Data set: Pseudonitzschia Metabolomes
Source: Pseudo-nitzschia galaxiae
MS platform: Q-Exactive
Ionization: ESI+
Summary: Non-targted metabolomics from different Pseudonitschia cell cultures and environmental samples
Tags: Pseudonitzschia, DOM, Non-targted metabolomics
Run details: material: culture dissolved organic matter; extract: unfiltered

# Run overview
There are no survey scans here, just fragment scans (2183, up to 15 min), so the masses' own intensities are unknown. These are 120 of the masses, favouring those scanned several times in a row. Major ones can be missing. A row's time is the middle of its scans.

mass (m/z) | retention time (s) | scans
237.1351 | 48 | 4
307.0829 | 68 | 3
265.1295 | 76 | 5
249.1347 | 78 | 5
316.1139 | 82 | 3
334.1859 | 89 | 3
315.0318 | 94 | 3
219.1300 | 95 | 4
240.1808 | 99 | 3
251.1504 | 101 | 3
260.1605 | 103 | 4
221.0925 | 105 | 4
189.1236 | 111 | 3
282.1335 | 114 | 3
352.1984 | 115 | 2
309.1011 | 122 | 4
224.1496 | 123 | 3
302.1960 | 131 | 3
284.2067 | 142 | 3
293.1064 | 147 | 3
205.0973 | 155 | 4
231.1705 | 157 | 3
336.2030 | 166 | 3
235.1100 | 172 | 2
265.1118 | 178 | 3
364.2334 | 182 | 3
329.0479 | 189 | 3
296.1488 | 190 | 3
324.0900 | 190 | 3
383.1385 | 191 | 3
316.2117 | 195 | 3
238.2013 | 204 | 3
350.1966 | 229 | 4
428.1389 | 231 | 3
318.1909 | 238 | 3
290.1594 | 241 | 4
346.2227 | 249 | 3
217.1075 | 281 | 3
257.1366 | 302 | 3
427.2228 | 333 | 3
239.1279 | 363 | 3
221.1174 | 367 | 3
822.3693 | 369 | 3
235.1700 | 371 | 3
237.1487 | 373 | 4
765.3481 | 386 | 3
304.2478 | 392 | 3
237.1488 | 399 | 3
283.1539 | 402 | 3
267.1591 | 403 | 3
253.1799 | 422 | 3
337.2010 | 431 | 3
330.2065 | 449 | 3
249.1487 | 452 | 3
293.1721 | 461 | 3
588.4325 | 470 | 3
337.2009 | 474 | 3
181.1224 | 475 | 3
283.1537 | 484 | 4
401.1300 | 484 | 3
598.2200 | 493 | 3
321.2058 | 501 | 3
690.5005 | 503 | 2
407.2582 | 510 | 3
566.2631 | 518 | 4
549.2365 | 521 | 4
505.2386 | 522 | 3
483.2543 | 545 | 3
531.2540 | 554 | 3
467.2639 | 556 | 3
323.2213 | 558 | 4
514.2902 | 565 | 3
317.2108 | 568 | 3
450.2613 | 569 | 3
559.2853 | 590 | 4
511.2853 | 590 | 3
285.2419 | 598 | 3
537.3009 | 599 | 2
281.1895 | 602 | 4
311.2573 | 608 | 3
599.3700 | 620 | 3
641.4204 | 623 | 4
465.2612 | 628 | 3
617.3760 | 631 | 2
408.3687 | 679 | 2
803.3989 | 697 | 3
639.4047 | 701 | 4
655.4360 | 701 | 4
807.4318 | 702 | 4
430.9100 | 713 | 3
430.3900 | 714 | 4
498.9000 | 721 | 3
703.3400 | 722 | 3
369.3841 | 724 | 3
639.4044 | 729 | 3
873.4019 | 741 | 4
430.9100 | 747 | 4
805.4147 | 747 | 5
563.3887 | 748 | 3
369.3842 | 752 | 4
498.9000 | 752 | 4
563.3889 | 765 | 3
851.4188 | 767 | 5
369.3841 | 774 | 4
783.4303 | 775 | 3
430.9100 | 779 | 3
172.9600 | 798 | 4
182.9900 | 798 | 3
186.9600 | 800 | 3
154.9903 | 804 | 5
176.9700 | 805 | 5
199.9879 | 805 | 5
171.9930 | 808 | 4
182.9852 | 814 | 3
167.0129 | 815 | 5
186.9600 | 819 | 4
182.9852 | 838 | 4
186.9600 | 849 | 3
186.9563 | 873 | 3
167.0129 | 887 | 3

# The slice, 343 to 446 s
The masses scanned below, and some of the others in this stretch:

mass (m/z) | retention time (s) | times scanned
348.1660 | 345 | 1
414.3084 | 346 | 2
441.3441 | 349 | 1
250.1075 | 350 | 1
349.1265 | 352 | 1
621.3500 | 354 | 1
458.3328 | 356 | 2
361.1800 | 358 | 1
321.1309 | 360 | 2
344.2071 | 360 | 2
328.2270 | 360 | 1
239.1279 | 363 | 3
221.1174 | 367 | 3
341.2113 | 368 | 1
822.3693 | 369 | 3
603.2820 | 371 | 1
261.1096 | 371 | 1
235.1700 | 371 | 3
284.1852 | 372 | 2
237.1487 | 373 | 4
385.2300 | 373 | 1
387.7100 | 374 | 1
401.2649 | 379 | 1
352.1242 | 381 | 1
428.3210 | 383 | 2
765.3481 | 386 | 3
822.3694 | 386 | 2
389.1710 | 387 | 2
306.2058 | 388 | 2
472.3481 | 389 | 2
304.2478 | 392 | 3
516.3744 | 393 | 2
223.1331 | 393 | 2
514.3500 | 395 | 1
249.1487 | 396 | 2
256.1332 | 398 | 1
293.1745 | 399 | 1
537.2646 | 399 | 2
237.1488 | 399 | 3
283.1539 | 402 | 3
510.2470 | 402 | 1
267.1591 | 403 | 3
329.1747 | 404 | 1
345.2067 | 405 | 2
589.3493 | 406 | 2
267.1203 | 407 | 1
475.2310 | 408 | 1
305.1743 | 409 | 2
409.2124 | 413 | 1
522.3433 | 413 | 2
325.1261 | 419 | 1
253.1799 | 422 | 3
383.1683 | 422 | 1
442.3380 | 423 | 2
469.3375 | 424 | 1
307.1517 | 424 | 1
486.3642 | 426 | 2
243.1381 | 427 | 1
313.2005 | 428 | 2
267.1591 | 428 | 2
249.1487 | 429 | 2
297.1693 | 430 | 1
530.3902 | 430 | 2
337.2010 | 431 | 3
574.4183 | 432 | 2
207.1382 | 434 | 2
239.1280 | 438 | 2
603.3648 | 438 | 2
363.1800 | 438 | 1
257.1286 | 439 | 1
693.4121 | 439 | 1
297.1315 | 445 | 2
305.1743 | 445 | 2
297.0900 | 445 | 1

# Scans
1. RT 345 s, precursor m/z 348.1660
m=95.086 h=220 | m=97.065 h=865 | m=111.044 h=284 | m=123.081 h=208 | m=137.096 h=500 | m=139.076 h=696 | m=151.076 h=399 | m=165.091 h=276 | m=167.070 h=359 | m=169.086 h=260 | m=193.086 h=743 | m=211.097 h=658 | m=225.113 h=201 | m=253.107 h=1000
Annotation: Likely formula C15H22O8 ([M+NH4]+, ion C15H26NO8+).
Peak assignments: 95.086 C7H11+; 97.065 C6H9O+; 111.044 C6H7O2+; 123.081 C8H11O+; 137.096 C9H13O+; 139.076 C8H11O2+; 151.076 C9H11O2+; 165.091 C10H13O2+; 167.070 C9H11O3+; 169.086 C9H13O3+; 211.097 C11H15O4+; 225.113 C12H17O4+; 253.107 C13H17O5+

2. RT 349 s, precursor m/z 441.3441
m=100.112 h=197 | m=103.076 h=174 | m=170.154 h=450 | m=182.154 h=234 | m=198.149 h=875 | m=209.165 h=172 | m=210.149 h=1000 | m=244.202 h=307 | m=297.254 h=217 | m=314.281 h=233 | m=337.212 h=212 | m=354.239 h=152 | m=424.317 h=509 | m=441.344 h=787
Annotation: Likely formula C23H44N4O4 ([M+H]+, ion C23H45N4O4+).
Peak assignments: 100.112 C6H14N+; 103.076 C5H11O2+; 170.154 C10H20NO+; 182.154 C11H20NO+; 198.149 C11H20NO2+; 209.165 C12H21N2O+; 210.149 C12H20NO2+; 244.202 C12H26N3O2+; 297.254 C17H33N2O2+; 314.281 C17H36N3O2+; 354.239 C18H32N3O4+ (loss of C5H13N); 424.317 C23H42N3O4+ (loss of NH3); 441.344 C23H45N4O4+ (precursor)

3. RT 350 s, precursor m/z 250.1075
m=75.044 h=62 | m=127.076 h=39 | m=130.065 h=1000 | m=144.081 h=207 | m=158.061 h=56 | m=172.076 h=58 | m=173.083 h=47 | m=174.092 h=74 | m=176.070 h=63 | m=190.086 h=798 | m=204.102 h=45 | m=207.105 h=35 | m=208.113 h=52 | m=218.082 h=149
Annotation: Likely formula C13H15NO4 ([M+H]+, ion C13H16NO4+). Likely class: Indoles and derivatives.
Peak assignments: 75.044 C3H7O2+; 130.065 C9H8N+; 144.081 C10H10N+; 158.061 C10H8NO+ (loss of C3H8O3); 172.076 C11H10NO+ (loss of C2H6O3); 174.092 C11H12NO+ (loss of C2H4O3); 176.070 C10H10NO2+ (loss of C3H6O2); 190.086 C11H12NO2+ (loss of C2H4O2); 204.102 C12H14NO2+ (loss of CH2O2); 218.082 C12H12NO3+ (loss of CH4O)

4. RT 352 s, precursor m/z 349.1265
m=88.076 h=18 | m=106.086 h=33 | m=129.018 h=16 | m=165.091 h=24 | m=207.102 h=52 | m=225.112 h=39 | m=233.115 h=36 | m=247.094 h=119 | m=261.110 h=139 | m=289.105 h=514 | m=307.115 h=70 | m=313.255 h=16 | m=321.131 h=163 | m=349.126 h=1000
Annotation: Likely formula C16H22O7 ([M+Na]+, ion C16H22NaO7+).
Peak assignments: 165.091 C10H13O2+; 207.102 C12H15O3+; 225.112 C12H17O4+; 233.115 C12H18NaO3+; 247.094 C12H16NaO4+; 261.110 C13H18NaO4+ (loss of C3H4O3); 289.105 C14H18NaO5+ (loss of C2H4O2); 307.115 C14H20NaO6+ (loss of C2H2O); 321.131 C15H22NaO6+ (loss of CO); 349.126 C16H22NaO7+ (precursor)

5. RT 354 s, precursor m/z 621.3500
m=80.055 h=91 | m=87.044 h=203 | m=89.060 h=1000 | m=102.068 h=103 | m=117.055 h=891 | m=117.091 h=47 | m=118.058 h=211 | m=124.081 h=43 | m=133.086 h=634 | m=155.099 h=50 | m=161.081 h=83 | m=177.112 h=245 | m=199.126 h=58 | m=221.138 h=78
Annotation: By mass alone: 161.081 C7H13O4+, 133.086 C6H13O3+, 117.055 C5H9O3+, 89.060 C4H9O2+, 87.044 C4H7O2+. Possible markers: 133.086 (polyethylene glycol unit), 89.060 (polyethylene glycol unit).

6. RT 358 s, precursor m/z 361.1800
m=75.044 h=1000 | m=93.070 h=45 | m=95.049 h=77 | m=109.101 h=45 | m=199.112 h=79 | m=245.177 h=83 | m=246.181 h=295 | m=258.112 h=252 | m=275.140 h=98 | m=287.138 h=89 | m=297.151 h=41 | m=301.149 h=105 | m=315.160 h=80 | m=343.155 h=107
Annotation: By mass alone: 95.049 C6H7O+, 75.044 C3H7O2+. Candidate ion formulas, none certain: C24H25O3+ 0.20.

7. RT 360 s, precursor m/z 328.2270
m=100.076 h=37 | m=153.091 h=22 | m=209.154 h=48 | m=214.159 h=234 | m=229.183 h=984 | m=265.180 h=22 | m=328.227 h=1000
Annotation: Best ion formula, uncertain: C21H30NO2+.
Peak assignments: 209.154 C13H21O2+; 214.159 C15H20N+; 229.183 C16H23N+•; 328.227 C21H30NO2+ (precursor)

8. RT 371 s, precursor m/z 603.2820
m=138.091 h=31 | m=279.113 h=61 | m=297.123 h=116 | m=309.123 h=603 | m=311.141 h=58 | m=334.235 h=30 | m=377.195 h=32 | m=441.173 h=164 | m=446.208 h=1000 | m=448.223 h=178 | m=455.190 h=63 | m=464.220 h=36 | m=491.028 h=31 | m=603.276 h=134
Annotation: Best ion formula, uncertain: C33H39N4O7+. Likely class: Tetrapyrroles and derivatives.
Peak assignments: 279.113 C17H15N2O2+; 297.123 C17H17N2O3+; 309.123 C18H17N2O3+; 441.173 C31H23NO2+•; 446.208 C26H28N3O4+; 448.223 C26H30N3O4+; 603.276 C33H39N4O7+ (precursor)

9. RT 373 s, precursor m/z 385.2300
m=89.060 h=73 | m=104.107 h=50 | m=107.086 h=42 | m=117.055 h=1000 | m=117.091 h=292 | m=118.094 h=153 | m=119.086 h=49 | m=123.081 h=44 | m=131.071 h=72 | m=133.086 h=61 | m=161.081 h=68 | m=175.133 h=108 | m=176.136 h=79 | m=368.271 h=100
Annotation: By mass alone: 161.081 C7H13O4+, 133.086 C6H13O3+, 131.071 C6H11O3+, 117.091 C6H13O2+, 117.055 C5H9O3+, 89.060 C4H9O2+.

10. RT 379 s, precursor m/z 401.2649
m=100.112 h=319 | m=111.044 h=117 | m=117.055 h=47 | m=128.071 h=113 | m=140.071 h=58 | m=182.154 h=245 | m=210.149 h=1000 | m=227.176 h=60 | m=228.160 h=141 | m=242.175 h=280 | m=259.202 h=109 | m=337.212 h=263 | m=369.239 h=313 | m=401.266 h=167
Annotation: Likely formula C20H36N2O6 ([M+H]+, ion C20H37N2O6+).
Candidates for C20H36N2O6 [M+H]+, with the chance of each: 0.24 COC(=O)CCCCC(=O)NCCCCCCNC(=O)CCCCC(=O)OC; 0.03 O=C(O)CCCCCC(=O)NCCCCCCNC(=O)CCCCCC(=O)O; 0.73 something else
Peak assignments: 100.112 C6H14N+; 111.044 C6H7O2+; 117.055 C5H9O3+; 128.071 C6H10NO2+; 140.071 C7H10NO2+; 182.154 C11H20NO+; 210.149 C12H20NO2+; 227.176 C12H23N2O2+; 228.160 C12H22NO3+; 242.175 C13H24NO3+; 259.202 C13H27N2O3+; 337.212 C18H29N2O4+; 369.239 C19H33N2O5+ (loss of CH4O); 401.266 C20H37N2O6+ (precursor)

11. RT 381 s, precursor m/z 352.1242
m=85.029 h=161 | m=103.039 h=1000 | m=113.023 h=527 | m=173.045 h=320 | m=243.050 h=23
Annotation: Precursor ion composition C13H22NO10+; no structure assigned.
Peak assignments: 85.029 C4H5O2+; 103.039 C4H7O3+; 113.023 C5H5O3+; 173.045 C7H9O5+

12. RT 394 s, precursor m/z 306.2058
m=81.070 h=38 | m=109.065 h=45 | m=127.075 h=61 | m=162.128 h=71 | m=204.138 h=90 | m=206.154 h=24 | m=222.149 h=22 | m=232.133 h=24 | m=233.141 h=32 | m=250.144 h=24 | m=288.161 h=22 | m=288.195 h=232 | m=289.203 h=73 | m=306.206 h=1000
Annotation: Likely formula C18H27NO3 ([M+H]+, ion C18H28NO3+).
Peak assignments: 81.070 C6H9+; 109.065 C7H9O+; 127.075 C7H11O2+; 162.128 C11H16N+; 204.138 C13H18NO+; 206.154 C13H20NO+; 222.149 C13H20NO2+ (loss of C5H8O); 232.133 C14H18NO2+ (loss of C4H10O); 233.141 C14H19NO2+•; 250.144 C14H20NO3+ (loss of C4H8); 288.195 C18H26NO2+ (loss of H2O); 289.203 C18H27NO2+•; 306.206 C18H28NO3+ (precursor)

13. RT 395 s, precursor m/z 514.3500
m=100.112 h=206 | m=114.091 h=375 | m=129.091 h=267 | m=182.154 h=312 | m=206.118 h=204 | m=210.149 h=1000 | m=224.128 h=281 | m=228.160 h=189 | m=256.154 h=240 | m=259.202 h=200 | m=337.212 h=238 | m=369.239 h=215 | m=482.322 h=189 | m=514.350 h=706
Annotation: Likely formula C26H47N3O7 ([M+H]+, ion C26H48N3O7+). Likely class: Fatty Acyls.
Candidates for C26H47N3O7 [M+H]+, with the chance of each: 0.46 COC(=O)CCCCCNC(=O)CCCCCNC(=O)CCCCCNC(=O)CCCCC(=O)OC; 0.54 something else
Peak assignments: 100.112 C6H14N+; 114.091 C6H12NO+; 129.091 C7H13O2+; 182.154 C11H20NO+; 206.118 C12H16NO2+; 210.149 C12H20NO2+; 224.128 C12H18NO3+; 228.160 C12H22NO3+; 256.154 C13H22NO4+; 259.202 C13H27N2O3+; 337.212 C18H29N2O4+; 369.239 C19H33N2O5+; 482.322 C25H44N3O6+ (loss of CH4O); 514.350 C26H48N3O7+ (precursor)

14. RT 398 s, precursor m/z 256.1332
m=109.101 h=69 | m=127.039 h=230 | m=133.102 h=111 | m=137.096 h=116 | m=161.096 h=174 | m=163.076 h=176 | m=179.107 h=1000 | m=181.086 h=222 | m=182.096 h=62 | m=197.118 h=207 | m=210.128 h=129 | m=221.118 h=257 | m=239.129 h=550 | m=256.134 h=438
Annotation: The ion is C16H18NO2+.
Peak assignments: 109.101 C8H13+; 133.102 C10H13+; 137.096 C9H13O+; 161.096 C11H13O+ (loss of C5H5NO); 163.076 C10H11O2+ (loss of C6H7N); 179.107 C11H15O2+ (loss of C5H3N); 182.096 C13H12N+ (loss of C3H6O2); 210.128 C15H16N+ (loss of CH2O2); 256.134 C16H18NO2+ (precursor)

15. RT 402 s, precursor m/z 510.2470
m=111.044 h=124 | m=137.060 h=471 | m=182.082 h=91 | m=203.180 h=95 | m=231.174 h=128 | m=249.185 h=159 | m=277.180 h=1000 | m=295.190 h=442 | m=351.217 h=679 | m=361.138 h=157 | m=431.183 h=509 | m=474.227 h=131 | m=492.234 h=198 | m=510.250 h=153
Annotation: Precursor loses 2 H2O to 474.227. By mass alone: 137.060 C8H9O2+, 111.044 C6H7O2+.

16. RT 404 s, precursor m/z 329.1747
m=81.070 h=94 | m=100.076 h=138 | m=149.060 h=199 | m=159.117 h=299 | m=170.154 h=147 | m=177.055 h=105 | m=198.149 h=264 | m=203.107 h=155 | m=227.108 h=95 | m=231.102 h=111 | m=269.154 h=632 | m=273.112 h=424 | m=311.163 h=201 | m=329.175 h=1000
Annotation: The ion is C20H25O4+.
Peak assignments: 81.070 C6H9+; 149.060 C9H9O2+; 159.117 C12H15+; 177.055 C10H9O3+; 203.107 C13H15O2+; 227.108 C15H15O2+; 231.102 C14H15O3+ (loss of C6H10O); 269.154 C18H21O2+ (loss of C2H4O2); 273.112 C16H17O4+ (loss of C4H8); 329.175 C20H25O4+ (precursor)

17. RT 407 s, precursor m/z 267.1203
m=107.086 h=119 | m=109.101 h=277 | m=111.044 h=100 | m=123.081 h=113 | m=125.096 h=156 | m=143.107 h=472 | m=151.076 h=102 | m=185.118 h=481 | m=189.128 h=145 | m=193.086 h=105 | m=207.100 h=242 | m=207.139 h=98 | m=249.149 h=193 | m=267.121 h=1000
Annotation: Likely formula C12H20O5 ([M+Na]+, ion C12H20NaO5+).
Peak assignments: 107.086 C8H11+; 109.101 C8H13+; 111.044 C6H7O2+; 123.081 C8H11O+; 125.096 C8H13O+; 143.107 C8H15O2+; 151.076 C9H11O2+; 185.118 C10H17O3+ (loss of C2H3NaO2); 193.086 C11H13O3+; 207.100 C10H16NaO3+ (loss of C2H4O2); 267.121 C12H20NaO5+ (precursor)

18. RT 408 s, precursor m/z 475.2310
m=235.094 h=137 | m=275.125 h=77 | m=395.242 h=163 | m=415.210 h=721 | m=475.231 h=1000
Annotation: Likely formula C24H36O8 ([M+Na]+, ion C24H36NaO8+).
Candidates for C24H36O8 [M+Na]+, with the chance of each: 0.06 Botcinin J, CCCCCCC(=O)C=CC(=O)OC1C(C)OC2(C)C(OC(C)=O)C(C)C(=O)OC2C1C; 0.04 Forskolin J, C=CC1(C)CC(=O)C2(O)C(C)(O1)C(OC(C)=O)C(OC(C)=O)C1C(C)(C)CCC(O)C12C; 0.90 something else
Peak assignments: 235.094 C11H16NaO4+; 275.125 C14H20NaO4+; 415.210 C22H32NaO6+ (loss of C2H4O2); 475.231 C24H36NaO8+ (precursor)

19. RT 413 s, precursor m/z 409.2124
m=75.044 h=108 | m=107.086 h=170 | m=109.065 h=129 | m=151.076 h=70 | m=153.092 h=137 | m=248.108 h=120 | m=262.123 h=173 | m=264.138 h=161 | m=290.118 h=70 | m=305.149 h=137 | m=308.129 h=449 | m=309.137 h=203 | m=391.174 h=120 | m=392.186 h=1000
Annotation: Likely formula C24H28N2O4 ([M+H]+, ion C24H29N2O4+).
Peak assignments: 75.044 C3H7O2+; 107.086 C8H11+; 109.065 C7H9O+; 151.076 C9H11O2+; 153.092 C9H13O2+; 248.108 C17H14NO+; 262.123 C18H16NO+; 264.138 C18H18NO+; 290.118 C19H16NO2+; 308.129 C19H18NO3+; 309.137 C19H19NO3+•; 392.186 C24H26NO4+ (loss of NH3)

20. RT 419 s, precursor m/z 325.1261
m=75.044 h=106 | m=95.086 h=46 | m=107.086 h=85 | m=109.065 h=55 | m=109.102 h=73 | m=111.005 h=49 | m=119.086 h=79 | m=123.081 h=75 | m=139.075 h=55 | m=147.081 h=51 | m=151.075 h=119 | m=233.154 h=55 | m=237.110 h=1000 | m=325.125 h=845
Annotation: Likely formula C14H22O7 ([M+Na]+, ion C14H22NaO7+).
Peak assignments: 75.044 C3H7O2+; 95.086 C7H11+; 107.086 C8H11+; 109.065 C7H9O+; 109.102 C8H13+; 111.005 C3H4NaO3+; 119.086 C9H11+; 123.081 C8H11O+; 139.075 C8H11O2+; 147.081 C10H11O+; 151.075 C9H11O2+; 237.110 C11H18NaO4+ (loss of C3H4O3); 325.125 C14H22NaO7+ (precursor)

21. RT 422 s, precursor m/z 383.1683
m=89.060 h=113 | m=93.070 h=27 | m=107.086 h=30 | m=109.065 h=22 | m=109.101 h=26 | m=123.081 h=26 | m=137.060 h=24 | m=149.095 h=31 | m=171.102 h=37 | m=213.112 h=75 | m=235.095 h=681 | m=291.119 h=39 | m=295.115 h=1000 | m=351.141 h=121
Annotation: Likely formula C17H28O8 ([M+Na]+, ion C17H28NaO8+).
Peak assignments: 89.060 C4H9O2+; 213.112 C11H17O4+; 235.095 C11H16NaO4+; 295.115 C13H20NaO6+ (loss of C4H8O2); 351.141 C16H24NaO7+ (loss of CH4O)

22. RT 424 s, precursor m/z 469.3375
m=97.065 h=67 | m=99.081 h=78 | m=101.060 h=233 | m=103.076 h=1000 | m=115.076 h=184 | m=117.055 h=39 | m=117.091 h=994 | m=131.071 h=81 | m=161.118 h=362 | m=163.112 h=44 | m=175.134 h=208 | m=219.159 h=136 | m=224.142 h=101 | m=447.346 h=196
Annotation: Likely formula C23H48O9 ([M+H]+, ion C23H49O9+).
Candidates for C23H48O9 [M+H]+, with the chance of each: 0.10 CCOCC(O)COC(C)COC(C)COC(C)COC(C)COC(C)COC(C)CO; 0.09 CC(O)COC(C)COC(C)COC(C)COC(C)COC(C)COC(C)COCCO (in silico); 0.07 CC(CO)OCC(C)OCC(C)OCC(C)OCC(C)OCC(C)OCC(C)OCCO (in silico); 0.74 something else
Peak assignments: 97.065 C6H9O+; 99.081 C6H11O+; 101.060 C5H9O2+; 103.076 C5H11O2+; 115.076 C6H11O2+; 117.091 C6H13O2+; 131.071 C6H11O3+; 161.118 C8H17O3+; 163.112 C11H15O+; 175.134 C9H19O3+; 219.159 C11H23O4+; 224.142 C13H20O3+•

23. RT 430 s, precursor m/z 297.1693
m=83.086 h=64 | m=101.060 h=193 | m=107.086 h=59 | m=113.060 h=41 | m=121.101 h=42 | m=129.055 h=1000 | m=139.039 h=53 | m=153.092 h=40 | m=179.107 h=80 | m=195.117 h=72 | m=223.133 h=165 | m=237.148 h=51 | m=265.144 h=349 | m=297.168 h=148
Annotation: The ion is C16H25O5+.
Peak assignments: 83.086 C6H11+; 101.060 C5H9O2+; 107.086 C8H11+; 113.060 C6H9O2+; 121.101 C9H13+; 129.055 C6H9O3+; 139.039 C7H7O3+; 179.107 C11H15O2+; 195.117 C15H15+; 223.133 C13H19O3+ (loss of C3H6O2); 265.144 C15H21O4+ (loss of CH4O); 297.168 C16H25O5+ (precursor)

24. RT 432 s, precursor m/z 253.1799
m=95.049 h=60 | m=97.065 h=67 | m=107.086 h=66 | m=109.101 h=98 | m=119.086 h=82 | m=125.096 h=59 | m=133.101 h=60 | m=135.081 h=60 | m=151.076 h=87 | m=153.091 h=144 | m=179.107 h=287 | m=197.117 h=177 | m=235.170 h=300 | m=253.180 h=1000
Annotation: Level 3: related to the [M+H]+ ion of b-Caryophyllene oxide, C=C1CCC2OC2(C)CCC2C1CC2(C)C, with +O2 (+31.9898 Da). Ion C15H25O3+, neutral C15H24O3. The formula is firmer than the structure.
Peak assignments: 97.065 C6H9O+; 107.086 C8H11+; 109.101 C8H13+; 119.086 C9H11+; 125.096 C8H13O+; 133.101 C10H13+; 151.076 C9H11O2+; 153.091 C9H13O2+; 179.107 C11H15O2+ (loss of C4H10O); 197.117 C11H17O3+ (loss of C4H8); 235.170 C15H23O2+ (loss of H2O); 253.180 C15H25O3+ (precursor)

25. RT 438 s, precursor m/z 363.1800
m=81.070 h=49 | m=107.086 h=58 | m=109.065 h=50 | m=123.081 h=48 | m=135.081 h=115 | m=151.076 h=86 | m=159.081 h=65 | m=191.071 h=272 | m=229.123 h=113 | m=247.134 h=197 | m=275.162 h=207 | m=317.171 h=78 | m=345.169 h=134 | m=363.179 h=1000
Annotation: The ion is C20H27O6+.
Peak assignments: 81.070 C6H9+; 107.086 C8H11+; 109.065 C7H9O+; 123.081 C8H11O+; 135.081 C9H11O+; 151.076 C9H11O2+; 159.081 C11H11O+; 191.071 C11H11O3+; 229.123 C15H17O2+; 247.134 C15H19O3+; 363.179 C20H27O6+ (precursor)

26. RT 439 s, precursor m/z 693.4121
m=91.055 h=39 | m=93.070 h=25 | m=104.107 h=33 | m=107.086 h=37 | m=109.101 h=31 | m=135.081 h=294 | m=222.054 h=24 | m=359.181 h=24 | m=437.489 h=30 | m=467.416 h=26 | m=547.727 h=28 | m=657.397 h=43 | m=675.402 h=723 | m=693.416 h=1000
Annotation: Precursor loses H2O to 675.402. By mass alone: 135.081 C9H11O+, 107.086 C8H11+, 91.055 C7H7+.

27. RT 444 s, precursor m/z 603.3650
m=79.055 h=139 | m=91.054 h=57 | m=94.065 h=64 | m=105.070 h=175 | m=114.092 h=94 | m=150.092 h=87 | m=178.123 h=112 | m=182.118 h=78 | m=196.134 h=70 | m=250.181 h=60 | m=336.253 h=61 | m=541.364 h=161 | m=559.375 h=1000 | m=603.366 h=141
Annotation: Best ion formula, uncertain: C33H51N2O8+. This ion alone may not settle the call.
Peak assignments: 79.055 C6H7+; 91.054 C7H7+; 94.065 C6H8N+; 105.070 C8H9+; 114.092 C6H12NO+; 150.092 C9H12NO+; 178.123 C11H16NO+; 182.118 C10H16NO2+; 196.134 C11H18NO2+; 250.181 C15H24NO2+; 336.253 C20H34NO3+; 541.364 C32H49N2O5+ (loss of CH2O3); 559.375 C32H51N2O6+ (loss of CO2); 603.366 C33H51N2O8+ (precursor)

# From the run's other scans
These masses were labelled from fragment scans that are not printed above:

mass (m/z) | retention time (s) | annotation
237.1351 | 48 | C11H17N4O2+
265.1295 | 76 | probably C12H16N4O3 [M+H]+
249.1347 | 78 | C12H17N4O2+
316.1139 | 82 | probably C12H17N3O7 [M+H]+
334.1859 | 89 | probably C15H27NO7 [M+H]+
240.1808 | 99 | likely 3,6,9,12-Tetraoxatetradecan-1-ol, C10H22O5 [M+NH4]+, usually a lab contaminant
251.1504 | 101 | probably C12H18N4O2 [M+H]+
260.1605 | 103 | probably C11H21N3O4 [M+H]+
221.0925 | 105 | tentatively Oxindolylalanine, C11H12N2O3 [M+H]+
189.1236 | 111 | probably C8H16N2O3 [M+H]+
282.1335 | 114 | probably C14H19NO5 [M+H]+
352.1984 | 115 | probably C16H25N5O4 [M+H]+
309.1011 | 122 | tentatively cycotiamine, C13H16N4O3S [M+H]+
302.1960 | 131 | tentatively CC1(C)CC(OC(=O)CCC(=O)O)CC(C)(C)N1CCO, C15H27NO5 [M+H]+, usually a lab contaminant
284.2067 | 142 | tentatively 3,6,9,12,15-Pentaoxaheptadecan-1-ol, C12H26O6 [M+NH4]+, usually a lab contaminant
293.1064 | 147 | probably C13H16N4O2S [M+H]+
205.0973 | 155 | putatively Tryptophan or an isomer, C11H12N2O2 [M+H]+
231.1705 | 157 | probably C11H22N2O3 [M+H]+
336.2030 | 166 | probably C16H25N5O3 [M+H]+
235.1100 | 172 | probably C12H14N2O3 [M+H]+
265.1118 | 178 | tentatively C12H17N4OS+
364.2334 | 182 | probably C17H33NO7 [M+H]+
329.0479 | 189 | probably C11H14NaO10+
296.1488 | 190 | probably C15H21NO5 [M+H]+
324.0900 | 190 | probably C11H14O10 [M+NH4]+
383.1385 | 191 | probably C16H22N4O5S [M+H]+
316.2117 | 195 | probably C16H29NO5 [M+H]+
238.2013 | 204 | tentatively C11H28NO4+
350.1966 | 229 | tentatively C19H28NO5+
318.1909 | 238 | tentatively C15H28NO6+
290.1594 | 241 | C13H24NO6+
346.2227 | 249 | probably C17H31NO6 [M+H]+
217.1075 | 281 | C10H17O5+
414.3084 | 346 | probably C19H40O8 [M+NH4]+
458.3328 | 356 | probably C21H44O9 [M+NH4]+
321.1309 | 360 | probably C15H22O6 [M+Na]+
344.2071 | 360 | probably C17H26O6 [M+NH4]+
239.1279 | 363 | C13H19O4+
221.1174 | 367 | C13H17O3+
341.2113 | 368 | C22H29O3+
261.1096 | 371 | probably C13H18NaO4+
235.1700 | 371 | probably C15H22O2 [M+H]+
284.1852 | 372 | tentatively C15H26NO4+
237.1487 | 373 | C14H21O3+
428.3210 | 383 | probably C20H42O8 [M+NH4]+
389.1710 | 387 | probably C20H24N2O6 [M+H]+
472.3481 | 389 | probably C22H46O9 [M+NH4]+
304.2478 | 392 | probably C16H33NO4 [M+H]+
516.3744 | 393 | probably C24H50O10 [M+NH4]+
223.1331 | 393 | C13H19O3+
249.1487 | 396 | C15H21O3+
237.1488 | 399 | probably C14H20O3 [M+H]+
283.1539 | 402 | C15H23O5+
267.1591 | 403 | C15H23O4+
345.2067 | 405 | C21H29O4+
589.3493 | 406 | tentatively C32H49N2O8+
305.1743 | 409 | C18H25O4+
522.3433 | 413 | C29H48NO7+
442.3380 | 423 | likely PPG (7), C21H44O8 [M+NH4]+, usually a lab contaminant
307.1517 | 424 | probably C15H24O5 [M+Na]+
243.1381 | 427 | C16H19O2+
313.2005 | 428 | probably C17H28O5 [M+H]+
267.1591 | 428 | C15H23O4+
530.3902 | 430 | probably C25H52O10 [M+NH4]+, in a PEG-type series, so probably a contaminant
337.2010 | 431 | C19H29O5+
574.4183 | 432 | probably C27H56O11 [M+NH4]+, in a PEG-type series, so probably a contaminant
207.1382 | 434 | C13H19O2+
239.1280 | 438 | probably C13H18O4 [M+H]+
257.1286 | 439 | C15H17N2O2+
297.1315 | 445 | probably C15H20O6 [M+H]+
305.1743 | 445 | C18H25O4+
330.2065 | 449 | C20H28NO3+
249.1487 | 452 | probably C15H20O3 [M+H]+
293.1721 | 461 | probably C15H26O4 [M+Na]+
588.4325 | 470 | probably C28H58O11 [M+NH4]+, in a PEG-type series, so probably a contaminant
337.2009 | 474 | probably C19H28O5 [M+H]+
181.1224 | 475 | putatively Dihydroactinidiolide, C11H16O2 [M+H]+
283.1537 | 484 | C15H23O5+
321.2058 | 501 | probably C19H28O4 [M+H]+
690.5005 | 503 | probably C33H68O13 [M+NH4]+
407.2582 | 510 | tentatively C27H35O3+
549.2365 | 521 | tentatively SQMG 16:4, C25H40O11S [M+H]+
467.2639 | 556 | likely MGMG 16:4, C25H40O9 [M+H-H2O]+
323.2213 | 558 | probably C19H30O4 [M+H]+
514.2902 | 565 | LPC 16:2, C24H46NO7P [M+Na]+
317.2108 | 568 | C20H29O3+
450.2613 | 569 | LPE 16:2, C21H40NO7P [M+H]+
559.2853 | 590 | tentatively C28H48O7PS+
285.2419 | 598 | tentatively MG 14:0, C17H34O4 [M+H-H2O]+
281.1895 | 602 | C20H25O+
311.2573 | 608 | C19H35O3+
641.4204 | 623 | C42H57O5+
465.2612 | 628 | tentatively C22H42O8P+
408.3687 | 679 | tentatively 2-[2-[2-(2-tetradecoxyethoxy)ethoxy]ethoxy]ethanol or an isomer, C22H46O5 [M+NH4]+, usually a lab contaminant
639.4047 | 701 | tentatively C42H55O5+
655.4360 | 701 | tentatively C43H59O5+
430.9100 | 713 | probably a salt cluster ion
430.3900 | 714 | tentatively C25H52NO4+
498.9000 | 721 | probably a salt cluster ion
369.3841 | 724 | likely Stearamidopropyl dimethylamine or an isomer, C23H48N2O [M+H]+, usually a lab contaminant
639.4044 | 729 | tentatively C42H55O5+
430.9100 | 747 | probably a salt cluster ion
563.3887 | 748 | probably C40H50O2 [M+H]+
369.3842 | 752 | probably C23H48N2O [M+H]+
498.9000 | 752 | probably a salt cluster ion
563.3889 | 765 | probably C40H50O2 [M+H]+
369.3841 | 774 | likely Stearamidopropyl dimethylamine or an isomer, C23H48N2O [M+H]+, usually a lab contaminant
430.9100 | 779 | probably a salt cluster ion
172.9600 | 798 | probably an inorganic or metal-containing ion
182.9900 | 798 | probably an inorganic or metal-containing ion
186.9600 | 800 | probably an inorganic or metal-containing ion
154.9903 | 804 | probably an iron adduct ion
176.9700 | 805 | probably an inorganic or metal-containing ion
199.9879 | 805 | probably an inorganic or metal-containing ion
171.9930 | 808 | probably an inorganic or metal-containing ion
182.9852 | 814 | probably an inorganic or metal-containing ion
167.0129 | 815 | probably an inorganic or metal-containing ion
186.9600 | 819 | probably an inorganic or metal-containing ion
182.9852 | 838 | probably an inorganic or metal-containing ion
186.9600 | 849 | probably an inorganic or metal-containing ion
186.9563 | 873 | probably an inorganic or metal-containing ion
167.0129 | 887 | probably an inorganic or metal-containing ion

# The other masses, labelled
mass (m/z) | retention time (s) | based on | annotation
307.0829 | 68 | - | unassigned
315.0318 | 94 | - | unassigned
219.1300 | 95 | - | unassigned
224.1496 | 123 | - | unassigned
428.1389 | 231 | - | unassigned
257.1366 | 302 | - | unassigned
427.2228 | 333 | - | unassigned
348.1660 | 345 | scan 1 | probably C15H22O8 [M+NH4]+
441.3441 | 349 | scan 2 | probably C23H44N4O4 [M+H]+
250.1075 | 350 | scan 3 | probably C13H15NO4 [M+H]+
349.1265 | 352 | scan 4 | probably C16H22O7 [M+Na]+
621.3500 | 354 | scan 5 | unassigned
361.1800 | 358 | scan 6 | unassigned
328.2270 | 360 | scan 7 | tentatively C21H30NO2+
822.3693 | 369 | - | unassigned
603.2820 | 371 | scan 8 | tentatively C33H39N4O7+
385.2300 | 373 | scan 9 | unassigned
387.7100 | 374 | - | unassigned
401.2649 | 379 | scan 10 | probably C20H36N2O6 [M+H]+
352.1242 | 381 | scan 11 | C13H22NO10+
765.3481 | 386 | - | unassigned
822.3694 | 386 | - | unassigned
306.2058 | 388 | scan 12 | probably C18H27NO3 [M+H]+
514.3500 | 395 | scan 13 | probably C26H47N3O7 [M+H]+
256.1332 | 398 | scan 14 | C16H18NO2+
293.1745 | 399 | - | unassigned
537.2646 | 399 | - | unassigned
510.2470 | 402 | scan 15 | unassigned
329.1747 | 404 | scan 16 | C20H25O4+
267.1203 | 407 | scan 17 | probably C12H20O5 [M+Na]+
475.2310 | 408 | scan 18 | probably C24H36O8 [M+Na]+
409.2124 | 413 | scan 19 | probably C24H28N2O4 [M+H]+
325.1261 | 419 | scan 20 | probably C14H22O7 [M+Na]+
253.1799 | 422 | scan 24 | probably C15H24O3 [M+H]+
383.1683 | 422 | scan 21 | probably C17H28O8 [M+Na]+
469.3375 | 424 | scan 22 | probably C23H48O9 [M+H]+
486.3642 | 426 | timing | probably [M+NH4]+ of the molecule that gives 469.3375 (C23H48O9)
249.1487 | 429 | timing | probably [M+H-2H2O]+ of the molecule that gives 307.1517 (C15H24O5)
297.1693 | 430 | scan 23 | C16H25O5+
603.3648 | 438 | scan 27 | tentatively C33H51N2O8+
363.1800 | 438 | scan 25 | C20H27O6+
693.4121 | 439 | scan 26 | unassigned
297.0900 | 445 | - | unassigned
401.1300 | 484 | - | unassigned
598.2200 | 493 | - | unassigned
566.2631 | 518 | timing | probably [M+NH4]+ of the molecule that gives 549.2365 (tentatively SQMG 16:4)
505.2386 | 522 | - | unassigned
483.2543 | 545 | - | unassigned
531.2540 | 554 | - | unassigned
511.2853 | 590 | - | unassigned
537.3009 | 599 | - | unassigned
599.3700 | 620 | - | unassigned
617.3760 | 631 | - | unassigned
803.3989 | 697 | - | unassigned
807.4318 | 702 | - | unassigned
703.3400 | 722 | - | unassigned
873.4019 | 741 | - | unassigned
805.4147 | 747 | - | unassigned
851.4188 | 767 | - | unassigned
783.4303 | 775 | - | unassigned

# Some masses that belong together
- At 424 s, 2 masses probably come from one molecule, C23H48O9: 469.3375 [M+H]+ and 486.3642 [M+NH4]+.
- At 424 s, 2 masses probably come from one molecule, C15H24O5: 307.1517 [M+Na]+ and 249.1487 [M+H-2H2O]+.
- At 521 s, 2 masses probably come from one molecule, tentatively SQMG 16:4 (C25H40O11S): 549.2365 [M+H]+ and 566.2631 [M+NH4]+.